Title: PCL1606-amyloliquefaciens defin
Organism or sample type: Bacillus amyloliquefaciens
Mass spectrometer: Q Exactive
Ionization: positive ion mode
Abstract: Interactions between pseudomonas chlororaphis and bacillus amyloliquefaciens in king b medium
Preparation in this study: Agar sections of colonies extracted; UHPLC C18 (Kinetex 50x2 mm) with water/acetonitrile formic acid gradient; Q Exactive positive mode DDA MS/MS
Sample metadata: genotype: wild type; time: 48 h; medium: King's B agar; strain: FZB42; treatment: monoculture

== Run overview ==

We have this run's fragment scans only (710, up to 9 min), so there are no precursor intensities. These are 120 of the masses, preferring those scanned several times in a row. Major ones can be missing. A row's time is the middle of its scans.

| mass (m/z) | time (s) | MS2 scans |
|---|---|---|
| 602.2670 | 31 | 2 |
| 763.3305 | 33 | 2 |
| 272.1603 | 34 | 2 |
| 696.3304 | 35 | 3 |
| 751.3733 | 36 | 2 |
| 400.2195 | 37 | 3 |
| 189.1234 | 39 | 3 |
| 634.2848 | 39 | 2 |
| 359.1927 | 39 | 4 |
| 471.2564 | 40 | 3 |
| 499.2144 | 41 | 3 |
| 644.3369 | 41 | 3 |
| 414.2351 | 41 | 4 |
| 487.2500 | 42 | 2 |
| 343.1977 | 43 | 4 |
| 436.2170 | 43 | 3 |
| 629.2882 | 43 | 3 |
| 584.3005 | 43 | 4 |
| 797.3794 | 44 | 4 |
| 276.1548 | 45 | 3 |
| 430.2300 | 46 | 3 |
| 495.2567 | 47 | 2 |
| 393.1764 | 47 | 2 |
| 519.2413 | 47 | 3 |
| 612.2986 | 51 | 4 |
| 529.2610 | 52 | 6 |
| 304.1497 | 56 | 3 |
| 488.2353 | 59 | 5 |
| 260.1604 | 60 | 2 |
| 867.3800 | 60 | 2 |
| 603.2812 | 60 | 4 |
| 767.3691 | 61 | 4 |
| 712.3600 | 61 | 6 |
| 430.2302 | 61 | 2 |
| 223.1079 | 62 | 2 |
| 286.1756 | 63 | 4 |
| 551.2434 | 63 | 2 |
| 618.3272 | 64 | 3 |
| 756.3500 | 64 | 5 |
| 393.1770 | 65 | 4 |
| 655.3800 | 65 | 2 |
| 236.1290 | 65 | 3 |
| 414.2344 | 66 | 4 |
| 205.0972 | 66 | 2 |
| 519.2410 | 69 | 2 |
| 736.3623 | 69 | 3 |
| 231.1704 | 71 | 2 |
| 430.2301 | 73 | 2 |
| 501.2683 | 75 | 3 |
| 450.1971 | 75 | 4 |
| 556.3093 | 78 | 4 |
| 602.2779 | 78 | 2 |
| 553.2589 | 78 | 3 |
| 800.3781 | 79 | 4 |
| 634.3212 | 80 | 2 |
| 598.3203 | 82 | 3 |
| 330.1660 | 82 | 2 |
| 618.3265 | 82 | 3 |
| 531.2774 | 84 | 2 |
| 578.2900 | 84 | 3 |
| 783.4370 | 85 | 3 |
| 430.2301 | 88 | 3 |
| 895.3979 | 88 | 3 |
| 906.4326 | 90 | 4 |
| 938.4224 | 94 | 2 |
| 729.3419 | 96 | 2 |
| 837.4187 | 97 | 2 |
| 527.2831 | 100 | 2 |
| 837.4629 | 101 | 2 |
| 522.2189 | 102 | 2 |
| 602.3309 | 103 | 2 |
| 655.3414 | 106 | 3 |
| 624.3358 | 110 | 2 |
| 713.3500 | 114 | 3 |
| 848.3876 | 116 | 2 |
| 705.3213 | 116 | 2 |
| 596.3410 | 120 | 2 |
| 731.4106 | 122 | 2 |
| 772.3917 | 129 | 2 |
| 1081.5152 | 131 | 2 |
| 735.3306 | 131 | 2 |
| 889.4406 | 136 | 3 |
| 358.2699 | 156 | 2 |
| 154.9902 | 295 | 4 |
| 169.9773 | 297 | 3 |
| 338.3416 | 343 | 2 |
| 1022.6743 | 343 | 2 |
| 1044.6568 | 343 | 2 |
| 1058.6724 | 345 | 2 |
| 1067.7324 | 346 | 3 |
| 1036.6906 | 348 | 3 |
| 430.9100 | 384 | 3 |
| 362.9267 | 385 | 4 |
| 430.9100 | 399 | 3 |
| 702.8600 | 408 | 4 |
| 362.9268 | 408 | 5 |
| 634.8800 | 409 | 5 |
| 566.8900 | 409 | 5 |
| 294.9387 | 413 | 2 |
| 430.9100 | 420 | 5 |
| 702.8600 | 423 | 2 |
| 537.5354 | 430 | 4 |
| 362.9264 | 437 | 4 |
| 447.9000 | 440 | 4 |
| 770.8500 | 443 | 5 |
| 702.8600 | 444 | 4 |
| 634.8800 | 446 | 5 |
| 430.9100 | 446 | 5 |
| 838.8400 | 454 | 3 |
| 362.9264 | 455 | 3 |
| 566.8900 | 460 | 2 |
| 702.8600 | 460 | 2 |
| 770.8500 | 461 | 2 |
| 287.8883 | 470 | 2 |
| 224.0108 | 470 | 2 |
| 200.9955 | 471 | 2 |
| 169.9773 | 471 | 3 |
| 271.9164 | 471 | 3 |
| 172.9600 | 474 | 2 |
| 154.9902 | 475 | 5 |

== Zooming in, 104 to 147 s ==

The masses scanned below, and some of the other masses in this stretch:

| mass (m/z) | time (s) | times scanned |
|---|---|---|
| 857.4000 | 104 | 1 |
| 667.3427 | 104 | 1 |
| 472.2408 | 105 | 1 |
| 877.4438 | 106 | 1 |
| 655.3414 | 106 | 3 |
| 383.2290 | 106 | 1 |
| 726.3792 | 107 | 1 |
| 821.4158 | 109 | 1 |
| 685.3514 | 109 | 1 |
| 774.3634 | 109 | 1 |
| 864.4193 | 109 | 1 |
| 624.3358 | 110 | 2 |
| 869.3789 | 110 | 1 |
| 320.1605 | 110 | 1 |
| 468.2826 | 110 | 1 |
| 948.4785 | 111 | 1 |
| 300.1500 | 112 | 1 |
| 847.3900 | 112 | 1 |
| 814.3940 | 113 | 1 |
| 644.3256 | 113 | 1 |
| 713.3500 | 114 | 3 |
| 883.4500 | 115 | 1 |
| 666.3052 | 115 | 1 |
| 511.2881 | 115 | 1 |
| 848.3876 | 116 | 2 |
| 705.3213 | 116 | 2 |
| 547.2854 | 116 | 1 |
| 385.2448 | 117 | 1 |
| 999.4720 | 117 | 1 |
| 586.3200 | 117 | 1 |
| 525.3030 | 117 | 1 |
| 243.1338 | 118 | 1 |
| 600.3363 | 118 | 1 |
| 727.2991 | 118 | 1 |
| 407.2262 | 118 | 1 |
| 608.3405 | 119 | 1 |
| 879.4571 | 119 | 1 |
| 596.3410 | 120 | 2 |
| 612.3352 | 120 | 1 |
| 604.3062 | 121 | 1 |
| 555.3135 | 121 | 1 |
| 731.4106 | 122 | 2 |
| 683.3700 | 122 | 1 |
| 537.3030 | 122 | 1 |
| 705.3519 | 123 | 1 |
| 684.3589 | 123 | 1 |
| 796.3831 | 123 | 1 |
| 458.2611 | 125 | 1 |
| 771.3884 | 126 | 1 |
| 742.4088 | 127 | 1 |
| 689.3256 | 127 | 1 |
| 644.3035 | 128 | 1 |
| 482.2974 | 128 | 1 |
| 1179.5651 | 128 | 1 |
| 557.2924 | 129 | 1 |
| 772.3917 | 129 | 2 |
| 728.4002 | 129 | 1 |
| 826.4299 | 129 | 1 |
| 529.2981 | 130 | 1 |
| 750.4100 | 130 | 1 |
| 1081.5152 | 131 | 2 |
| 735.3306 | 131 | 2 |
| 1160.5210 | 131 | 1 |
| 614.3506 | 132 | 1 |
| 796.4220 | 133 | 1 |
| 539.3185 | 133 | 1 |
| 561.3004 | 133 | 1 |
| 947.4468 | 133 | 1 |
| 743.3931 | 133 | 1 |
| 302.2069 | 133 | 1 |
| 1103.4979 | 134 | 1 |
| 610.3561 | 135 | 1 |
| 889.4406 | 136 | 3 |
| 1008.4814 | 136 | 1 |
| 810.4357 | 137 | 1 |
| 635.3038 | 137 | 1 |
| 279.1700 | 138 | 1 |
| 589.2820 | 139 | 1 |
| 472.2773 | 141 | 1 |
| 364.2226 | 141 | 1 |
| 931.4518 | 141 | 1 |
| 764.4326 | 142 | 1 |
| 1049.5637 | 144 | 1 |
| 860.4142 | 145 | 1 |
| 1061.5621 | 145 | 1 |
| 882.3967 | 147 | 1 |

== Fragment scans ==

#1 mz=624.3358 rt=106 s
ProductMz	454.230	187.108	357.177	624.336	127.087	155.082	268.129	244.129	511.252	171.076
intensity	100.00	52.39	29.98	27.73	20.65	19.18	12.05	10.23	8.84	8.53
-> Ion C28H46N7O9+, likely [M+H]+ of C28H45N7O9; structure open. Estimated probability 0.71.
Fragment ions: 624.336 C28H46N7O9+ precursor; 511.252 C22H35N6O8+; 454.230 C20H32N5O7+; 357.177 C15H25N4O6+; 268.129 C12H18N3O4+; 244.129 C10H18N3O4+; 187.108 C8H15N2O3+; 171.076 C7H11N2O3+; 155.082 C7H11N2O2+; 127.087 C6H11N2O+

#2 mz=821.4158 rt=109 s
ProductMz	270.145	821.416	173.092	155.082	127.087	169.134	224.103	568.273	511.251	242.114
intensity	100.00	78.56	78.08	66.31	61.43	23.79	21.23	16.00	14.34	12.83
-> Ion formula probably C36H57N10O12+. Estimated probability 0.52.
Fragment ions: 821.416 C36H57N10O12+ precursor; 568.273 C24H38N7O9+; 270.145 C12H20N3O4+; 242.114 C10H16N3O4+; 224.103 C10H14N3O3+; 173.092 C7H13N2O3+; 169.134 C9H17N2O+; 155.082 C7H11N2O2+; 127.087 C6H11N2O+

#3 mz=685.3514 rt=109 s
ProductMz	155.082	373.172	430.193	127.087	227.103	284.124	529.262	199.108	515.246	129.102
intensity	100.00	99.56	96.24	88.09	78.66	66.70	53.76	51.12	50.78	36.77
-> Ion formula probably C29H49N8O11+. Estimated probability 0.67.
Fragment ions: 529.262 C22H37N6O9+; 515.246 C21H35N6O9+; 430.193 C17H28N5O8+; 284.124 C12H18N3O5+; 227.103 C10H15N2O4+; 199.108 C9H15N2O3+; 155.082 C7H11N2O2+; 129.102 C6H13N2O+; 127.087 C6H11N2O+

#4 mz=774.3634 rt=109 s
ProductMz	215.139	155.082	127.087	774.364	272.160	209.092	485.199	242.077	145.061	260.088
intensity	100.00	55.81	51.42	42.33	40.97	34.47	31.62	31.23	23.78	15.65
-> Low-mass fragments fit 155.082 C7H11N2O2+, 145.061 C5H9N2O3+, 127.087 C6H11N2O+.

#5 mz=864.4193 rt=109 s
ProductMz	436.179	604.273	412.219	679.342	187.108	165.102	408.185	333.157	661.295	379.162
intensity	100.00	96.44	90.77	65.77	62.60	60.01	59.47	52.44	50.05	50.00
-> Low-mass fragments fit 165.102 C9H13N2O+.

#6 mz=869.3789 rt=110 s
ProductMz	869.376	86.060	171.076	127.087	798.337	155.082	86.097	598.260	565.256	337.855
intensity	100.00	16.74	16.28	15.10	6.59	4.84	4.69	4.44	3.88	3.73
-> Low-mass fragments fit 171.076 C7H11N2O3+, 155.082 C7H11N2O2+, 127.087 C6H11N2O+, 86.097 C5H12N+, 86.060 C4H8NO+.

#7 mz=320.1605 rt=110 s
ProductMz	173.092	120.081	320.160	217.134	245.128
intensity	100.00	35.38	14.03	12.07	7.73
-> [M+H]+ of C16H21N3O4; probably Phe-Pro-Gly, NC(Cc1ccccc1)C(=O)N1CCCC1C(=O)NCC(=O)O or a near isomer. Estimated probability 0.81.
Fragment ions: 320.160 C16H22N3O4+ precursor; 245.128 C14H17N2O2+ (C2H5NO2 lost); 217.134 C13H17N2O+; 173.092 C7H13N2O3+; 120.081 C8H10N+

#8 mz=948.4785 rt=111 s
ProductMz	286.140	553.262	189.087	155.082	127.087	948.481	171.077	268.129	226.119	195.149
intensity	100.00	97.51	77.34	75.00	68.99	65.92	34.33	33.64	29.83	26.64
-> Low-mass fragments fit 171.077 C7H11N2O3+, 155.082 C7H11N2O2+, 127.087 C6H11N2O+.

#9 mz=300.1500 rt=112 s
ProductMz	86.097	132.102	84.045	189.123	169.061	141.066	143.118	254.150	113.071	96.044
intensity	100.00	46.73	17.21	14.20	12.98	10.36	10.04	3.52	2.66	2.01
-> Low-mass fragments fit 143.118 C7H15N2O+, 141.066 C6H9N2O2+, 86.097 C5H12N+, 84.045 C4H6NO+.

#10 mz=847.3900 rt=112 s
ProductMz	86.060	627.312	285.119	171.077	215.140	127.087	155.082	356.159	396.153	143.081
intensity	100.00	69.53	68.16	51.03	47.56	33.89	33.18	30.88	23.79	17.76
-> Low-mass fragments fit 171.077 C7H11N2O3+, 155.082 C7H11N2O2+, 143.081 C6H11N2O2+, 127.087 C6H11N2O+, 86.060 C4H8NO+.

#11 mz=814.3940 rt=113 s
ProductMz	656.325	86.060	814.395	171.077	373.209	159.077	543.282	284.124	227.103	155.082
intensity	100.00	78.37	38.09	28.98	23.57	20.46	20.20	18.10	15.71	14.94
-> Low-mass fragments fit 171.077 C7H11N2O3+, 159.077 C6H11N2O3+, 155.082 C7H11N2O2+, 86.060 C4H8NO+.

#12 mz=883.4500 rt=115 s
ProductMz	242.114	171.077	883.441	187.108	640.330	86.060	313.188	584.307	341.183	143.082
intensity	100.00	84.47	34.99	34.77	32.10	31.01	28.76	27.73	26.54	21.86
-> Ion formula probably C38H63N10O14+. Estimated probability 0.52.
Fragment ions: 242.114 C10H16N3O4+; 187.108 C8H15N2O3+; 171.077 C7H11N2O3+; 143.082 C6H11N2O2+; 86.060 C4H8NO+

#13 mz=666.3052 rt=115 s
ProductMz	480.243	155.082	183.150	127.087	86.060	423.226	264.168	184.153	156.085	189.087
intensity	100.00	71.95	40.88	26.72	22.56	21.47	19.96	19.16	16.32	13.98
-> Ion C27H45N7NaO11+, likely [M+Na]+ of C27H45N7O11; structure open. Another ion of the same compound would help confirm this. Estimated probability 0.83.
Fragment ions: 264.168 C12H23N3NaO2+; 183.150 C10H19N2O+; 155.082 C7H11N2O2+; 127.087 C6H11N2O+; 86.060 C4H8NO+

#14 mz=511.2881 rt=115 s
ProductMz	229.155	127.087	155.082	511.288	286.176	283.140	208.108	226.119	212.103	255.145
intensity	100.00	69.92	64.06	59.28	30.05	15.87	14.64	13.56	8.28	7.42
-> Ion C23H39N6O7+, likely [M+H]+ of C23H38N6O7; structure open. Estimated probability 0.77.
Fragment ions: 511.288 C23H39N6O7+ precursor; 286.176 C13H24N3O4+; 283.140 C12H19N4O4+; 255.145 C11H19N4O3+; 229.155 C11H21N2O3+; 226.119 C10H16N3O3+; 212.103 C9H14N3O3+; 208.108 C10H14N3O2+; 155.082 C7H11N2O2+; 127.087 C6H11N2O+

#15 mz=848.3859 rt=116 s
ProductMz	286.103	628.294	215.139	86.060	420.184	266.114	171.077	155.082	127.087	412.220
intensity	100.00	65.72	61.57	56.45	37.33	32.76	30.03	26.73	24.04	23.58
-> Low-mass fragments fit 171.077 C7H11N2O3+, 155.082 C7H11N2O2+, 127.087 C6H11N2O+, 86.060 C4H8NO+.

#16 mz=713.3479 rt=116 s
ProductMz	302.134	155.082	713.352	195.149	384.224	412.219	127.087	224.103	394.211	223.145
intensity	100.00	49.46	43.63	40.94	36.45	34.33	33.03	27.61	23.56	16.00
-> Ion formula probably C30H49N8O12+. Estimated probability 0.50.
Fragment ions: 713.352 C30H49N8O12+ precursor; 302.134 C12H20N3O6+; 224.103 C10H14N3O3+; 223.145 C12H19N2O2+; 195.149 C11H19N2O+; 155.082 C7H11N2O2+; 127.087 C6H11N2O+

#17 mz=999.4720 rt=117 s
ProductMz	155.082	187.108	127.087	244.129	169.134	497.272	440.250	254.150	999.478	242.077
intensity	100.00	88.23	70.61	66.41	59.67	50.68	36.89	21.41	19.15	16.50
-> Low-mass fragments fit 169.134 C9H17N2O+, 155.082 C7H11N2O2+, 127.087 C6H11N2O+.

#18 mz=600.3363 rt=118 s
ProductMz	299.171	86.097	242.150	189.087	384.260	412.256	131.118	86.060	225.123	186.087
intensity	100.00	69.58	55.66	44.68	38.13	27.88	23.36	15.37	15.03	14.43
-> Ion formula probably C26H46N7O9+. Another ion of the same compound would help confirm this. Estimated probability 0.65.
Fragment ions: 242.150 C11H20N3O3+; 225.123 C11H17N2O3+; 189.087 C7H13N2O4+; 186.087 C7H12N3O3+; 131.118 C6H15N2O+; 86.097 C5H12N+; 86.060 C4H8NO+

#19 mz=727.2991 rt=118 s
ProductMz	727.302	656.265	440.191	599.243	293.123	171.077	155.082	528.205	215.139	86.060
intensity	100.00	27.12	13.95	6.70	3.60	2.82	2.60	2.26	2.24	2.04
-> Ion C31H44N8NaO11+, likely [M+Na]+ of C31H44N8O11; structure open. Estimated probability 0.70.
Fragment ions: 727.302 C31H44N8NaO11+ precursor; 215.139 C10H19N2O3+; 171.077 C7H11N2O3+; 155.082 C7H11N2O2+; 86.060 C4H8NO+

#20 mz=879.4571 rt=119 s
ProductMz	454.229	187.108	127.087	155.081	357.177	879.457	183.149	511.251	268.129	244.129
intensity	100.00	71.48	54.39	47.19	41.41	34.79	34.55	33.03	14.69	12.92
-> Ion formula probably C39H63N10O13+. Estimated probability 0.68.
Fragment ions: 879.457 C39H63N10O13+ precursor; 268.129 C12H18N3O4+; 244.129 C10H18N3O4+; 187.108 C8H15N2O3+; 183.149 C10H19N2O+; 155.081 C7H11N2O2+; 127.087 C6H11N2O+

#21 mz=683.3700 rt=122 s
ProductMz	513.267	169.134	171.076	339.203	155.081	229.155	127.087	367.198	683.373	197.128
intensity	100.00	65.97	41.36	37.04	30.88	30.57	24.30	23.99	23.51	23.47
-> Ion formula probably C30H51N8O10+. Estimated probability 0.63.
Fragment ions: 683.373 C30H51N8O10+ precursor; 513.267 C22H37N6O8+; 229.155 C11H21N2O3+; 197.128 C10H17N2O2+; 171.076 C7H11N2O3+; 169.134 C9H17N2O+; 155.081 C7H11N2O2+; 127.087 C6H11N2O+

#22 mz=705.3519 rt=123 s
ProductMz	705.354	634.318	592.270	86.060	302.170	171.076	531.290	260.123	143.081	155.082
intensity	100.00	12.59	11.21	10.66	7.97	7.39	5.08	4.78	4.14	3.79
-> Low-mass fragments fit 171.076 C7H11N2O3+, 155.082 C7H11N2O2+, 143.081 C6H11N2O2+, 86.060 C4H8NO+.

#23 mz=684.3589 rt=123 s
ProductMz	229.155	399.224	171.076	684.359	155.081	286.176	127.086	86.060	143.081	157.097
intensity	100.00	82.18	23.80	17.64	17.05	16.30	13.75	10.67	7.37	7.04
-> Low-mass fragments fit 171.076 C7H11N2O3+, 157.097 C7H13N2O2+, 155.081 C7H11N2O2+, 143.081 C6H11N2O2+, 127.086 C6H11N2O+, 86.060 C4H8NO+.

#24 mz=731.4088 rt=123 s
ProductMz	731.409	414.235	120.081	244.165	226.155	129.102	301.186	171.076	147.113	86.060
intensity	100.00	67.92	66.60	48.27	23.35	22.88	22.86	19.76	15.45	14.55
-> Ion C35H55N8O9+, likely [M+H]+ of C35H54N8O9; structure open. Estimated probability 0.74.
Fragment ions: 731.409 C35H55N8O9+ precursor; 414.235 C18H32N5O6+; 301.186 C13H25N4O4+; 244.165 C11H22N3O3+; 226.155 C11H20N3O2+; 171.076 C7H11N2O3+; 147.113 C6H15N2O2+; 129.102 C6H13N2O+; 120.081 C8H10N+; 86.060 C4H8NO+

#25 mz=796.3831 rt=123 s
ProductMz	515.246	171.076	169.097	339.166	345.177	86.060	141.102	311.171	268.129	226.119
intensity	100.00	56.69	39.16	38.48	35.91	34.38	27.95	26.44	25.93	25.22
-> Ion formula probably C34H54N9O13+. Estimated probability 0.67.
Fragment ions: 268.129 C12H18N3O4+; 226.119 C10H16N3O3+; 171.076 C7H11N2O3+; 169.097 C8H13N2O2+; 141.102 C7H13N2O+; 86.060 C4H8NO+

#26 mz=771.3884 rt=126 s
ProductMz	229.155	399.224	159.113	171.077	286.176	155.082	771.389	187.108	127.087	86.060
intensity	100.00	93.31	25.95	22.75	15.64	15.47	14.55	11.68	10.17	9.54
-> Ion formula probably C33H55N8O13+. Estimated probability 0.54.
Fragment ions: 771.389 C33H55N8O13+ precursor; 286.176 C13H24N3O4+; 229.155 C11H21N2O3+; 187.108 C8H15N2O3+; 171.077 C7H11N2O3+; 159.113 C7H15N2O2+; 155.082 C7H11N2O2+; 127.087 C6H11N2O+; 86.060 C4H8NO+

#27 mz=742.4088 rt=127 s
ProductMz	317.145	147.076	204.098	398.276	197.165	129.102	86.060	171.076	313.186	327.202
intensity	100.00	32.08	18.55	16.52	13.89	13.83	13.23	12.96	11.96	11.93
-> Ion formula probably C32H56N9O11+. Estimated probability 0.78.
Fragment ions: 204.098 C7H14N3O4+; 197.165 C11H21N2O+; 171.076 C7H11N2O3+; 147.076 C5H11N2O3+; 129.102 C6H13N2O+; 86.060 C4H8NO+

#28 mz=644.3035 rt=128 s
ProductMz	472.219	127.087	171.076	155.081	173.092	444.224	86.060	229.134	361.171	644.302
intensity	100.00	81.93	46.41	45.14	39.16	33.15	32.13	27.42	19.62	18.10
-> Ion C30H42N7O9+, likely [M+H]+ of C30H41N7O9; structure open. Estimated probability 0.71.
Fragment ions: 644.302 C30H42N7O9+ precursor; 472.219 C23H30N5O6+; 361.171 C14H25N4O7+; 229.134 C14H17N2O+; 173.092 C7H13N2O3+; 171.076 C7H11N2O3+; 155.081 C7H11N2O2+; 127.087 C6H11N2O+; 86.060 C4H8NO+

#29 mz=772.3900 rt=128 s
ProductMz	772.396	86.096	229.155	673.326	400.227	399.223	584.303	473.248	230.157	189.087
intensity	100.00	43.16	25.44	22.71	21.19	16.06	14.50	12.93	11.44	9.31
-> Low-mass fragments fit 86.096 C5H12N+.

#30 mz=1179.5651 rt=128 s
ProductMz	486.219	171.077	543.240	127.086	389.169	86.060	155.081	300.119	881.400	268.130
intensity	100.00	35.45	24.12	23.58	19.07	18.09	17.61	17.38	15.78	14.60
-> Low-mass fragments fit 171.077 C7H11N2O3+, 127.086 C6H11N2O+, 86.060 C4H8NO+.

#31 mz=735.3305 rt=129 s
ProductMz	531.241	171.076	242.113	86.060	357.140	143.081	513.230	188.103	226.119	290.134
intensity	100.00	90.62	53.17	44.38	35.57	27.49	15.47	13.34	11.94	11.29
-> Ion C32H47N8O12+, likely [M+H]+ of C32H46N8O12; structure open. Estimated probability 0.81.
Structure candidates for C32H46N8O12 [M+H]+, most likely first: 0.14 CC(NC(=O)CNC(=O)C1CC(O)CN1C(=O)C(Cc1ccccc1)NC(=O)CN)C(=O)NC(CC(=O)O)C(=O)NCC(=O)NC(C(=O)O)C(C)C (in silico); 0.86 none of these
Fragment ions: 531.241 C21H35N6O10+; 513.230 C21H33N6O9+; 290.134 C11H20N3O6+; 242.113 C10H16N3O4+; 226.119 C10H16N3O3+; 188.103 C7H14N3O3+; 171.076 C7H11N2O3+; 143.081 C6H11N2O2+; 86.060 C4H8NO+

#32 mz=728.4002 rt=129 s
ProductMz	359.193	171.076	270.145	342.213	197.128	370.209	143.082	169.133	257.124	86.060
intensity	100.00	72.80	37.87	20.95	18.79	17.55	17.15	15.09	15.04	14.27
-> Low-mass fragments fit 171.076 C7H11N2O3+, 169.133 C9H17N2O+, 143.082 C6H11N2O2+, 86.060 C4H8NO+.

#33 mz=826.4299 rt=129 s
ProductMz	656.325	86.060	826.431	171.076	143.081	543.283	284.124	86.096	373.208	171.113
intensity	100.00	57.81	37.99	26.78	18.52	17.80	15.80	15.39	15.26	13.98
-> Ion C36H60N9O13+, likely [M+H]+ of C36H59N9O13; structure open. Estimated probability 0.80.
Fragment ions: 826.431 C36H60N9O13+ precursor; 656.325 C28H46N7O11+; 543.283 C28H39N4O7+; 284.124 C12H18N3O5+; 171.113 C8H15N2O2+; 171.076 C7H11N2O3+; 143.081 C6H11N2O2+; 86.096 C5H12N+; 86.060 C4H8NO+

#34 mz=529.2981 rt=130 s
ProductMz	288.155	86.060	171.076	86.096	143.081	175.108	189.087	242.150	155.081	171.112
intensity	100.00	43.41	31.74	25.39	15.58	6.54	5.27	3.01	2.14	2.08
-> Ion formula probably C23H41N6O8+. Estimated probability 0.73.
Fragment ions: 288.155 C12H22N3O5+; 189.087 C7H13N2O4+; 175.108 C7H15N2O3+; 171.076 C7H11N2O3+; 143.081 C6H11N2O2+; 86.096 C5H12N+; 86.060 C4H8NO+

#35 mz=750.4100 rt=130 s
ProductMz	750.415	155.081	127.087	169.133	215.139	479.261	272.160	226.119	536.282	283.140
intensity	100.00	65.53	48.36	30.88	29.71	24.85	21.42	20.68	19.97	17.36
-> Low-mass fragments fit 169.133 C9H17N2O+, 155.081 C7H11N2O2+, 127.087 C6H11N2O+.

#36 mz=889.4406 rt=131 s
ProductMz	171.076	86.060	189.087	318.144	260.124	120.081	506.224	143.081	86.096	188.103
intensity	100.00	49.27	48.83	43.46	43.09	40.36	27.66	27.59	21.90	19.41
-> Ion formula probably C40H61N10O13+. Estimated probability 0.56.
Fragment ions: 318.144 C16H20N3O4+; 260.124 C10H18N3O5+; 189.087 C7H13N2O4+; 188.103 C7H14N3O3+; 171.076 C7H11N2O3+; 143.081 C6H11N2O2+; 120.081 C8H10N+; 86.096 C5H12N+; 86.060 C4H8NO+

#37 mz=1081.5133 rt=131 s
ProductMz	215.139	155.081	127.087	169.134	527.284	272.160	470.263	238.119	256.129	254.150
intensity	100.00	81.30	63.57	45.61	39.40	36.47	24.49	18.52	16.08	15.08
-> Low-mass fragments fit 169.134 C9H17N2O+, 155.081 C7H11N2O2+, 127.087 C6H11N2O+.

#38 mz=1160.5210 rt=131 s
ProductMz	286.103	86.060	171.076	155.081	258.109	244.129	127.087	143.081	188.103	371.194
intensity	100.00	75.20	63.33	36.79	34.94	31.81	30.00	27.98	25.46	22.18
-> Low-mass fragments fit 171.076 C7H11N2O3+, 155.081 C7H11N2O2+, 143.081 C6H11N2O2+, 127.087 C6H11N2O+, 86.060 C4H8NO+.

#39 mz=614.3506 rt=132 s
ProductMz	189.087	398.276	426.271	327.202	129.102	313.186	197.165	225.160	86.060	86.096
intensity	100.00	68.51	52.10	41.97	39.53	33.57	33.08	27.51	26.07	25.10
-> Ion C27H48N7O9+, likely [M+H]+ of C27H47N7O9; structure open. Estimated probability 0.90.
Fragment ions: 225.160 C12H21N2O2+; 197.165 C11H21N2O+; 189.087 C7H13N2O4+; 129.102 C6H13N2O+; 86.096 C5H12N+; 86.060 C4H8NO+

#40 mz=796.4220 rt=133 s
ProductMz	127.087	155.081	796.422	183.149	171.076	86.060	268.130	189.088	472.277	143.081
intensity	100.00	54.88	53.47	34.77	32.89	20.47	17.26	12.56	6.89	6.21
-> Ion C35H58N9O12+, likely [M+H]+ of C35H57N9O12; structure open. Estimated probability 0.87.
Fragment ions: 796.422 C35H58N9O12+ precursor; 183.149 C10H19N2O+; 171.076 C7H11N2O3+; 155.081 C7H11N2O2+; 143.081 C6H11N2O2+; 127.087 C6H11N2O+; 86.060 C4H8NO+

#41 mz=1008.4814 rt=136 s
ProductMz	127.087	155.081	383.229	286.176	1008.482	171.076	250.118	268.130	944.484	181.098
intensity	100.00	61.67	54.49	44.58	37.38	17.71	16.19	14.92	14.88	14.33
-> Low-mass fragments fit 171.076 C7H11N2O3+, 155.081 C7H11N2O2+, 127.087 C6H11N2O+.

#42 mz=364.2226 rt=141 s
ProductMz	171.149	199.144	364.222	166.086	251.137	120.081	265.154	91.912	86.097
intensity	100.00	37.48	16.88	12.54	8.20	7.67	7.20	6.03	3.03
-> [M+H]+ of C19H29N3O4; probably Val-Val-Phe, CC(C)C(N)C(=O)NC(C(=O)NC(Cc1ccccc1)C(=O)O)C(C)C or a near isomer. Estimated probability 0.75. Class: Polypeptides.
Fragment ions: 364.222 C19H30N3O4+ precursor; 265.154 C14H21N2O3+ (C5H9NO lost); 199.144 C10H19N2O2+; 171.149 C9H19N2O+; 166.086 C9H12NO2+; 120.081 C8H10N+

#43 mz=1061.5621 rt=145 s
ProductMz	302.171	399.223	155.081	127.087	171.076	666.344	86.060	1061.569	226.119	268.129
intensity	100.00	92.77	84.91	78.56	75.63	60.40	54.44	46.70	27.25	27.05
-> Low-mass fragments fit 171.076 C7H11N2O3+, 155.081 C7H11N2O2+, 127.087 C6H11N2O+, 86.060 C4H8NO+.

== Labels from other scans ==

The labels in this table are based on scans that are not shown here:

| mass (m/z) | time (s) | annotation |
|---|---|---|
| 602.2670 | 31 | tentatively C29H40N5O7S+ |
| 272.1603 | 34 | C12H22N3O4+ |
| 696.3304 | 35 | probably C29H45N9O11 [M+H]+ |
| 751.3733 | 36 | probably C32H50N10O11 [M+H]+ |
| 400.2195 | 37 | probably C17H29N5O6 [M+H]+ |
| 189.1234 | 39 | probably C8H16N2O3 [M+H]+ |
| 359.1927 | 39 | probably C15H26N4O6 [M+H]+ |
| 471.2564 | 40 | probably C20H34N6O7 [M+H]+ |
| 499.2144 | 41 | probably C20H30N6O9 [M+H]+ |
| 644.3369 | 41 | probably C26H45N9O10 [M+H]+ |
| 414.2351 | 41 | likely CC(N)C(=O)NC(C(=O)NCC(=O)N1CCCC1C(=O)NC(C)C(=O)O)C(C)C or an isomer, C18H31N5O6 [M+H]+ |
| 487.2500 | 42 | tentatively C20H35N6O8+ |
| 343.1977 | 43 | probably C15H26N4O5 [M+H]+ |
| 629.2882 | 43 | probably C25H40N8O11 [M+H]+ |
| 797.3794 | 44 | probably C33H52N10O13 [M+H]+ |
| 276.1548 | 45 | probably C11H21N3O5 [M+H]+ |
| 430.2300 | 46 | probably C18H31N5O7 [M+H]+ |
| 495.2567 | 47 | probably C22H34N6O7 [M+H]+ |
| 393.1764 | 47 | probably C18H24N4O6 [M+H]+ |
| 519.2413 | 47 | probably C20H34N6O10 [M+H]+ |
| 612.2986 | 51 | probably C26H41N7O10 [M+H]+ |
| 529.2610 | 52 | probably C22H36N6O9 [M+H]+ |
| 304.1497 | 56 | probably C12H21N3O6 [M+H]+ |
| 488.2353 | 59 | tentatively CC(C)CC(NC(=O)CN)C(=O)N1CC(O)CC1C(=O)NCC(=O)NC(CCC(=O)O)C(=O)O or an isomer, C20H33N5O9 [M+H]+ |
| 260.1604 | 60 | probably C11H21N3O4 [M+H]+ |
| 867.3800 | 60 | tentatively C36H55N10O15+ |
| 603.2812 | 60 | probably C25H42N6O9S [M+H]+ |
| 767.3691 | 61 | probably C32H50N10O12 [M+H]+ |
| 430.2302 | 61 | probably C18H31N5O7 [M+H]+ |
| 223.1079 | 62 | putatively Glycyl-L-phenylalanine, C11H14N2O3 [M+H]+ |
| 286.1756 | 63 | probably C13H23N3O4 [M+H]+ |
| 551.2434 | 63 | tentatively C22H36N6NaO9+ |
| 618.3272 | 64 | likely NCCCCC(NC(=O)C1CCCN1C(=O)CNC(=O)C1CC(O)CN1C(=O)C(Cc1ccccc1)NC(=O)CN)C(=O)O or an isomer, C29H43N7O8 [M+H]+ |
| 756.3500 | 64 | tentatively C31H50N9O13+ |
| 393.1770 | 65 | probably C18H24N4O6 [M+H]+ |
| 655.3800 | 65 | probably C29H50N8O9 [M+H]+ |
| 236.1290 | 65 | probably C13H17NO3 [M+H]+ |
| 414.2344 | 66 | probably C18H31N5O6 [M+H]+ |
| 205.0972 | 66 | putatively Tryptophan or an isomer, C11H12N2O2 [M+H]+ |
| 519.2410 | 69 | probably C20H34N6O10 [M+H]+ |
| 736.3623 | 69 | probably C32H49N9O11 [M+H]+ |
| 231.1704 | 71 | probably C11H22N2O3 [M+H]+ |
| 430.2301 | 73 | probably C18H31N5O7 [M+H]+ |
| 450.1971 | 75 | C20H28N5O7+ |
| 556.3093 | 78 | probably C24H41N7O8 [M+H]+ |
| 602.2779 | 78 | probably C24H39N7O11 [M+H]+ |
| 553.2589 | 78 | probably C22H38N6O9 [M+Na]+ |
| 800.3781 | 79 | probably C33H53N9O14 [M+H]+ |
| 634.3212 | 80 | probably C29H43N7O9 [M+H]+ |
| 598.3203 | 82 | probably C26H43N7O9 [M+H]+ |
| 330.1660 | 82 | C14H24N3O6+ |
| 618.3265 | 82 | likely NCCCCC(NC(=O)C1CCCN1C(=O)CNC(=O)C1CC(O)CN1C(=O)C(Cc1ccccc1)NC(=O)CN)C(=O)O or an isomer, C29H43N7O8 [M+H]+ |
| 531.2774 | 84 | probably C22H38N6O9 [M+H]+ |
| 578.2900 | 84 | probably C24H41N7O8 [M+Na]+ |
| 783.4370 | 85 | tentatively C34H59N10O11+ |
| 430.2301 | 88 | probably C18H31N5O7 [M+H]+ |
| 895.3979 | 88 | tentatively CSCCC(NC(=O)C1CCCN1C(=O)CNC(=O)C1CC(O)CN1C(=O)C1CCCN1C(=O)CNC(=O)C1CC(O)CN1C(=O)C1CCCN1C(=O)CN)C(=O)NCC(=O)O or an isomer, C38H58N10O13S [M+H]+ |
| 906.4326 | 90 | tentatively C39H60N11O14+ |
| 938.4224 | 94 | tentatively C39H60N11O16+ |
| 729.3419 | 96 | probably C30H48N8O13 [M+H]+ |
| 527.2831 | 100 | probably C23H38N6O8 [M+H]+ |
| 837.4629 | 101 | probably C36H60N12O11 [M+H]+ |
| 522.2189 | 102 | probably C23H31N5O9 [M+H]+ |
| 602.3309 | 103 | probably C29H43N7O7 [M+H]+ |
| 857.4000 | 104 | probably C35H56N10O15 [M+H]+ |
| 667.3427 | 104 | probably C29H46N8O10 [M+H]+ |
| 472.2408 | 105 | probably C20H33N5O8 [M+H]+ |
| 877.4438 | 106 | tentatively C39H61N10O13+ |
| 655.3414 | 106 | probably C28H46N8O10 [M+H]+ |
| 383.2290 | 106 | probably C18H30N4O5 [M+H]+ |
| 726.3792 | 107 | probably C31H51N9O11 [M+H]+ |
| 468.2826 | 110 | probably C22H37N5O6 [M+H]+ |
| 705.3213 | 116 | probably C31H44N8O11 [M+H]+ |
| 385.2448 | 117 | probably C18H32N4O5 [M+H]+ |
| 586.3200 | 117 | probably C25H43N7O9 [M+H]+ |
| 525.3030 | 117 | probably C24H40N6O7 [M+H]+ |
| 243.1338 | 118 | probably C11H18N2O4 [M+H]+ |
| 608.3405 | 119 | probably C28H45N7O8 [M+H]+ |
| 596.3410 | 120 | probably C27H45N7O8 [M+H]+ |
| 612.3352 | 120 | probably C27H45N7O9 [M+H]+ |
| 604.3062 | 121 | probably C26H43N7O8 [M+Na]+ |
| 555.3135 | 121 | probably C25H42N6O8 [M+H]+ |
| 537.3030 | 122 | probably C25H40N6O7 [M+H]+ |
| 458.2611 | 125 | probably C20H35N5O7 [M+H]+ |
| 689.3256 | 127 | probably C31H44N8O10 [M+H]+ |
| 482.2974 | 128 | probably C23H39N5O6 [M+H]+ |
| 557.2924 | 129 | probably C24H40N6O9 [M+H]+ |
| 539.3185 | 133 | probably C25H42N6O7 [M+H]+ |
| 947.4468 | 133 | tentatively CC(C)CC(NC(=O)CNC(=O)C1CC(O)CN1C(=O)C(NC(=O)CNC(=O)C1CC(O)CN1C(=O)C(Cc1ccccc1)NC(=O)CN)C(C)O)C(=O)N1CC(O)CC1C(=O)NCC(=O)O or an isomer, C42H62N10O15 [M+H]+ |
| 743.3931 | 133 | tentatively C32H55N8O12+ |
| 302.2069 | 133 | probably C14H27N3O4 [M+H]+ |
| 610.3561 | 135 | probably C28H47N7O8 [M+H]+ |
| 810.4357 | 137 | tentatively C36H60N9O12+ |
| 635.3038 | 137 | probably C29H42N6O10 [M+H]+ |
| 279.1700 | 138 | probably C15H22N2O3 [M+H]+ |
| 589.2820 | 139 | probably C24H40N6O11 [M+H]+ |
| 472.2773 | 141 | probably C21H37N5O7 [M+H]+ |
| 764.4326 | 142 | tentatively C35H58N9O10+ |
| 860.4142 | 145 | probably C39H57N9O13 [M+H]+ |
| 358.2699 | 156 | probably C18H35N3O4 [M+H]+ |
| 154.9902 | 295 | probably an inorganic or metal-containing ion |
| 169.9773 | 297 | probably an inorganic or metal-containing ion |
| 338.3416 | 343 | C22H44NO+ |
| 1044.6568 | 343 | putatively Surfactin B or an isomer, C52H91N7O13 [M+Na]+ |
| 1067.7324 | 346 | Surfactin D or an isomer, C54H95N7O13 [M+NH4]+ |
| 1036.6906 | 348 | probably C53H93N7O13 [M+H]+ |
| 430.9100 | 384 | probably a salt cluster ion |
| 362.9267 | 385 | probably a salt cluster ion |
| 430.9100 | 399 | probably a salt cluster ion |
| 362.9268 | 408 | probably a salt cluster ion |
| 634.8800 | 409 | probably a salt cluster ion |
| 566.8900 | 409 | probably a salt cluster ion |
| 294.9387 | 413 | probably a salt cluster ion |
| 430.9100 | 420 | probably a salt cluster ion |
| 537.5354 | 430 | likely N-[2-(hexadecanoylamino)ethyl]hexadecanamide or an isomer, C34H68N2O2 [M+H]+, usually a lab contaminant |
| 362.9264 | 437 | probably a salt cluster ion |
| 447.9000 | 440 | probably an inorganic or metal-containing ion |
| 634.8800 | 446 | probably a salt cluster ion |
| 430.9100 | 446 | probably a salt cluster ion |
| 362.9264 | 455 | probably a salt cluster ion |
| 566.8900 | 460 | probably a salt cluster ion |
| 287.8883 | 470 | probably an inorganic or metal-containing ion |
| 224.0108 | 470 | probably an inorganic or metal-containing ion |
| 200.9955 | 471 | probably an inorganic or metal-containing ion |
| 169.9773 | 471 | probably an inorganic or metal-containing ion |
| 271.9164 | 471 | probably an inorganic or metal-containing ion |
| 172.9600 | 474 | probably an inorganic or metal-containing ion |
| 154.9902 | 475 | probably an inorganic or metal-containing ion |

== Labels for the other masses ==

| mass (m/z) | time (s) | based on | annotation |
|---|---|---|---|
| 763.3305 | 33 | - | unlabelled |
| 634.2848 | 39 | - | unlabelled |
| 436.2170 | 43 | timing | probably [M+Na]+ of the molecule that gives 414.2351 (C18H31N5O6) |
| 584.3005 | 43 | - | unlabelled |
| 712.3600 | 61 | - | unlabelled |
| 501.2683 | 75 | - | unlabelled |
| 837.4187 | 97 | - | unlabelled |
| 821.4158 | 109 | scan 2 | tentatively C36H57N10O12+ |
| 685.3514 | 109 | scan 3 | tentatively C29H49N8O11+ |
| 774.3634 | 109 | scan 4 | unlabelled |
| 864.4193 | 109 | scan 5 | unlabelled |
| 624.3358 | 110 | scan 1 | probably C28H45N7O9 [M+H]+ |
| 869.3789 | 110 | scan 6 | unlabelled |
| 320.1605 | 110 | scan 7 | likely Phe-Pro-Gly or an isomer, C16H21N3O4 [M+H]+ |
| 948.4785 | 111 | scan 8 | unlabelled |
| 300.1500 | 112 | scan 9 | unlabelled |
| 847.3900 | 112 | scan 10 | unlabelled |
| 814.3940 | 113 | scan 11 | unlabelled |
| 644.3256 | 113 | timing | probably [M+H]+ of the molecule that gives 666.3052 (C27H45N7O11) |
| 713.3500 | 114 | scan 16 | tentatively C30H49N8O12+ |
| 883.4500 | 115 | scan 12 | tentatively C38H63N10O14+ |
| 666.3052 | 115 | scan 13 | probably C27H45N7O11 [M+Na]+ |
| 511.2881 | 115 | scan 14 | probably C23H38N6O7 [M+H]+ |
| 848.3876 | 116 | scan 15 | unlabelled |
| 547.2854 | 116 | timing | probably [M+Na]+ of the molecule that gives 525.3030 (C24H40N6O7) |
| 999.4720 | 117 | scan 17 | unlabelled |
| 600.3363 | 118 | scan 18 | tentatively C26H46N7O9+ |
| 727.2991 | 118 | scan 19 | probably C31H44N8O11 [M+Na]+ |
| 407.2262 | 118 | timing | probably [M+Na]+ of the molecule that gives 385.2448 (C18H32N4O5) |
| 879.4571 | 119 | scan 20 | tentatively C39H63N10O13+ |
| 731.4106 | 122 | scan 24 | probably C35H54N8O9 [M+H]+ |
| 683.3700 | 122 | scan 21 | tentatively C30H51N8O10+ |
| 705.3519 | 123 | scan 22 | unlabelled |
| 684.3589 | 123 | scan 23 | unlabelled |
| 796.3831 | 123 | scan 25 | tentatively C34H54N9O13+ |
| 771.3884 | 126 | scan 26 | tentatively C33H55N8O13+ |
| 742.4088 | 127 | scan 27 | tentatively C32H56N9O11+ |
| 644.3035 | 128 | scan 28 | probably C30H41N7O9 [M+H]+ |
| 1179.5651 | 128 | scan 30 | unlabelled |
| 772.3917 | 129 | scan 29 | unlabelled |
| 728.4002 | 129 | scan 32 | unlabelled |
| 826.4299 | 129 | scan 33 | probably C36H59N9O13 [M+H]+ |
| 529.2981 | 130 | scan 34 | tentatively C23H41N6O8+ |
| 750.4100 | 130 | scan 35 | unlabelled |
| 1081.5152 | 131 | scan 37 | unlabelled |
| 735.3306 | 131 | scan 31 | probably C32H46N8O12 [M+H]+ |
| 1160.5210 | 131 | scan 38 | unlabelled |
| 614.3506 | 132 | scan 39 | probably C27H47N7O9 [M+H]+ |
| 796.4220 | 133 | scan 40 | probably C35H57N9O12 [M+H]+ |
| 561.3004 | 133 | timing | probably [M+Na]+ of the molecule that gives 539.3185 (C25H42N6O7) |
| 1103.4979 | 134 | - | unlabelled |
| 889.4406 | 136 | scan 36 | tentatively C40H61N10O13+ |
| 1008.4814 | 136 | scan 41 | unlabelled |
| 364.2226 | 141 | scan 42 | likely Val-Val-Phe or an isomer, C19H29N3O4 [M+H]+ |
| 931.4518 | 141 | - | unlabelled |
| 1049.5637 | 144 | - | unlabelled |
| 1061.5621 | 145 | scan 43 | unlabelled |
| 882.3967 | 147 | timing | probably [M+Na]+ of the molecule that gives 860.4142 (C39H57N9O13) |
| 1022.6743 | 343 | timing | probably [M+H]+ of the molecule that gives 1044.6568 (putatively Surfactin B or an isomer) |
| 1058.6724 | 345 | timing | probably [M+Na]+ of the molecule that gives 1036.6906 (C53H93N7O13) |
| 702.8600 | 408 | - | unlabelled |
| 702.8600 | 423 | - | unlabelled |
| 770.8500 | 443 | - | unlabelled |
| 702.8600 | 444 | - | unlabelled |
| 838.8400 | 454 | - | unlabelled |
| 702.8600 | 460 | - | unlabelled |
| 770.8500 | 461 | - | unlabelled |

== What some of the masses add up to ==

- At 41 s, 2 masses probably come from one molecule, likely CC(N)C(=O)NC(C(=O)NCC(=O)N1CCCC1C(=O)NC(C)C(=O)O)C(C)C or an isomer (C18H31N5O6): 414.2351 [M+H]+ and 436.2170 [M+Na]+.
- At 115 s, 2 masses probably come from one molecule, C27H45N7O11: 666.3052 [M+Na]+ and 644.3256 [M+H]+.
- At 117 s, 2 masses probably come from one molecule, C18H32N4O5: 385.2448 [M+H]+ and 407.2262 [M+Na]+.
- At 117 s, 2 masses probably come from one molecule, C24H40N6O7: 525.3030 [M+H]+ and 547.2854 [M+Na]+.
- At 133 s, 2 masses probably come from one molecule, C25H42N6O7: 539.3185 [M+H]+ and 561.3004 [M+Na]+.
- At 145 s, 2 masses probably come from one molecule, C39H57N9O13: 860.4142 [M+H]+ and 882.3967 [M+Na]+.
- At 343 s, 2 masses probably come from one molecule, putatively Surfactin B or an isomer (C52H91N7O13): 1044.6568 [M+Na]+ and 1022.6743 [M+H]+.
- At 348 s, 2 masses probably come from one molecule, C53H93N7O13: 1036.6906 [M+H]+ and 1058.6724 [M+Na]+.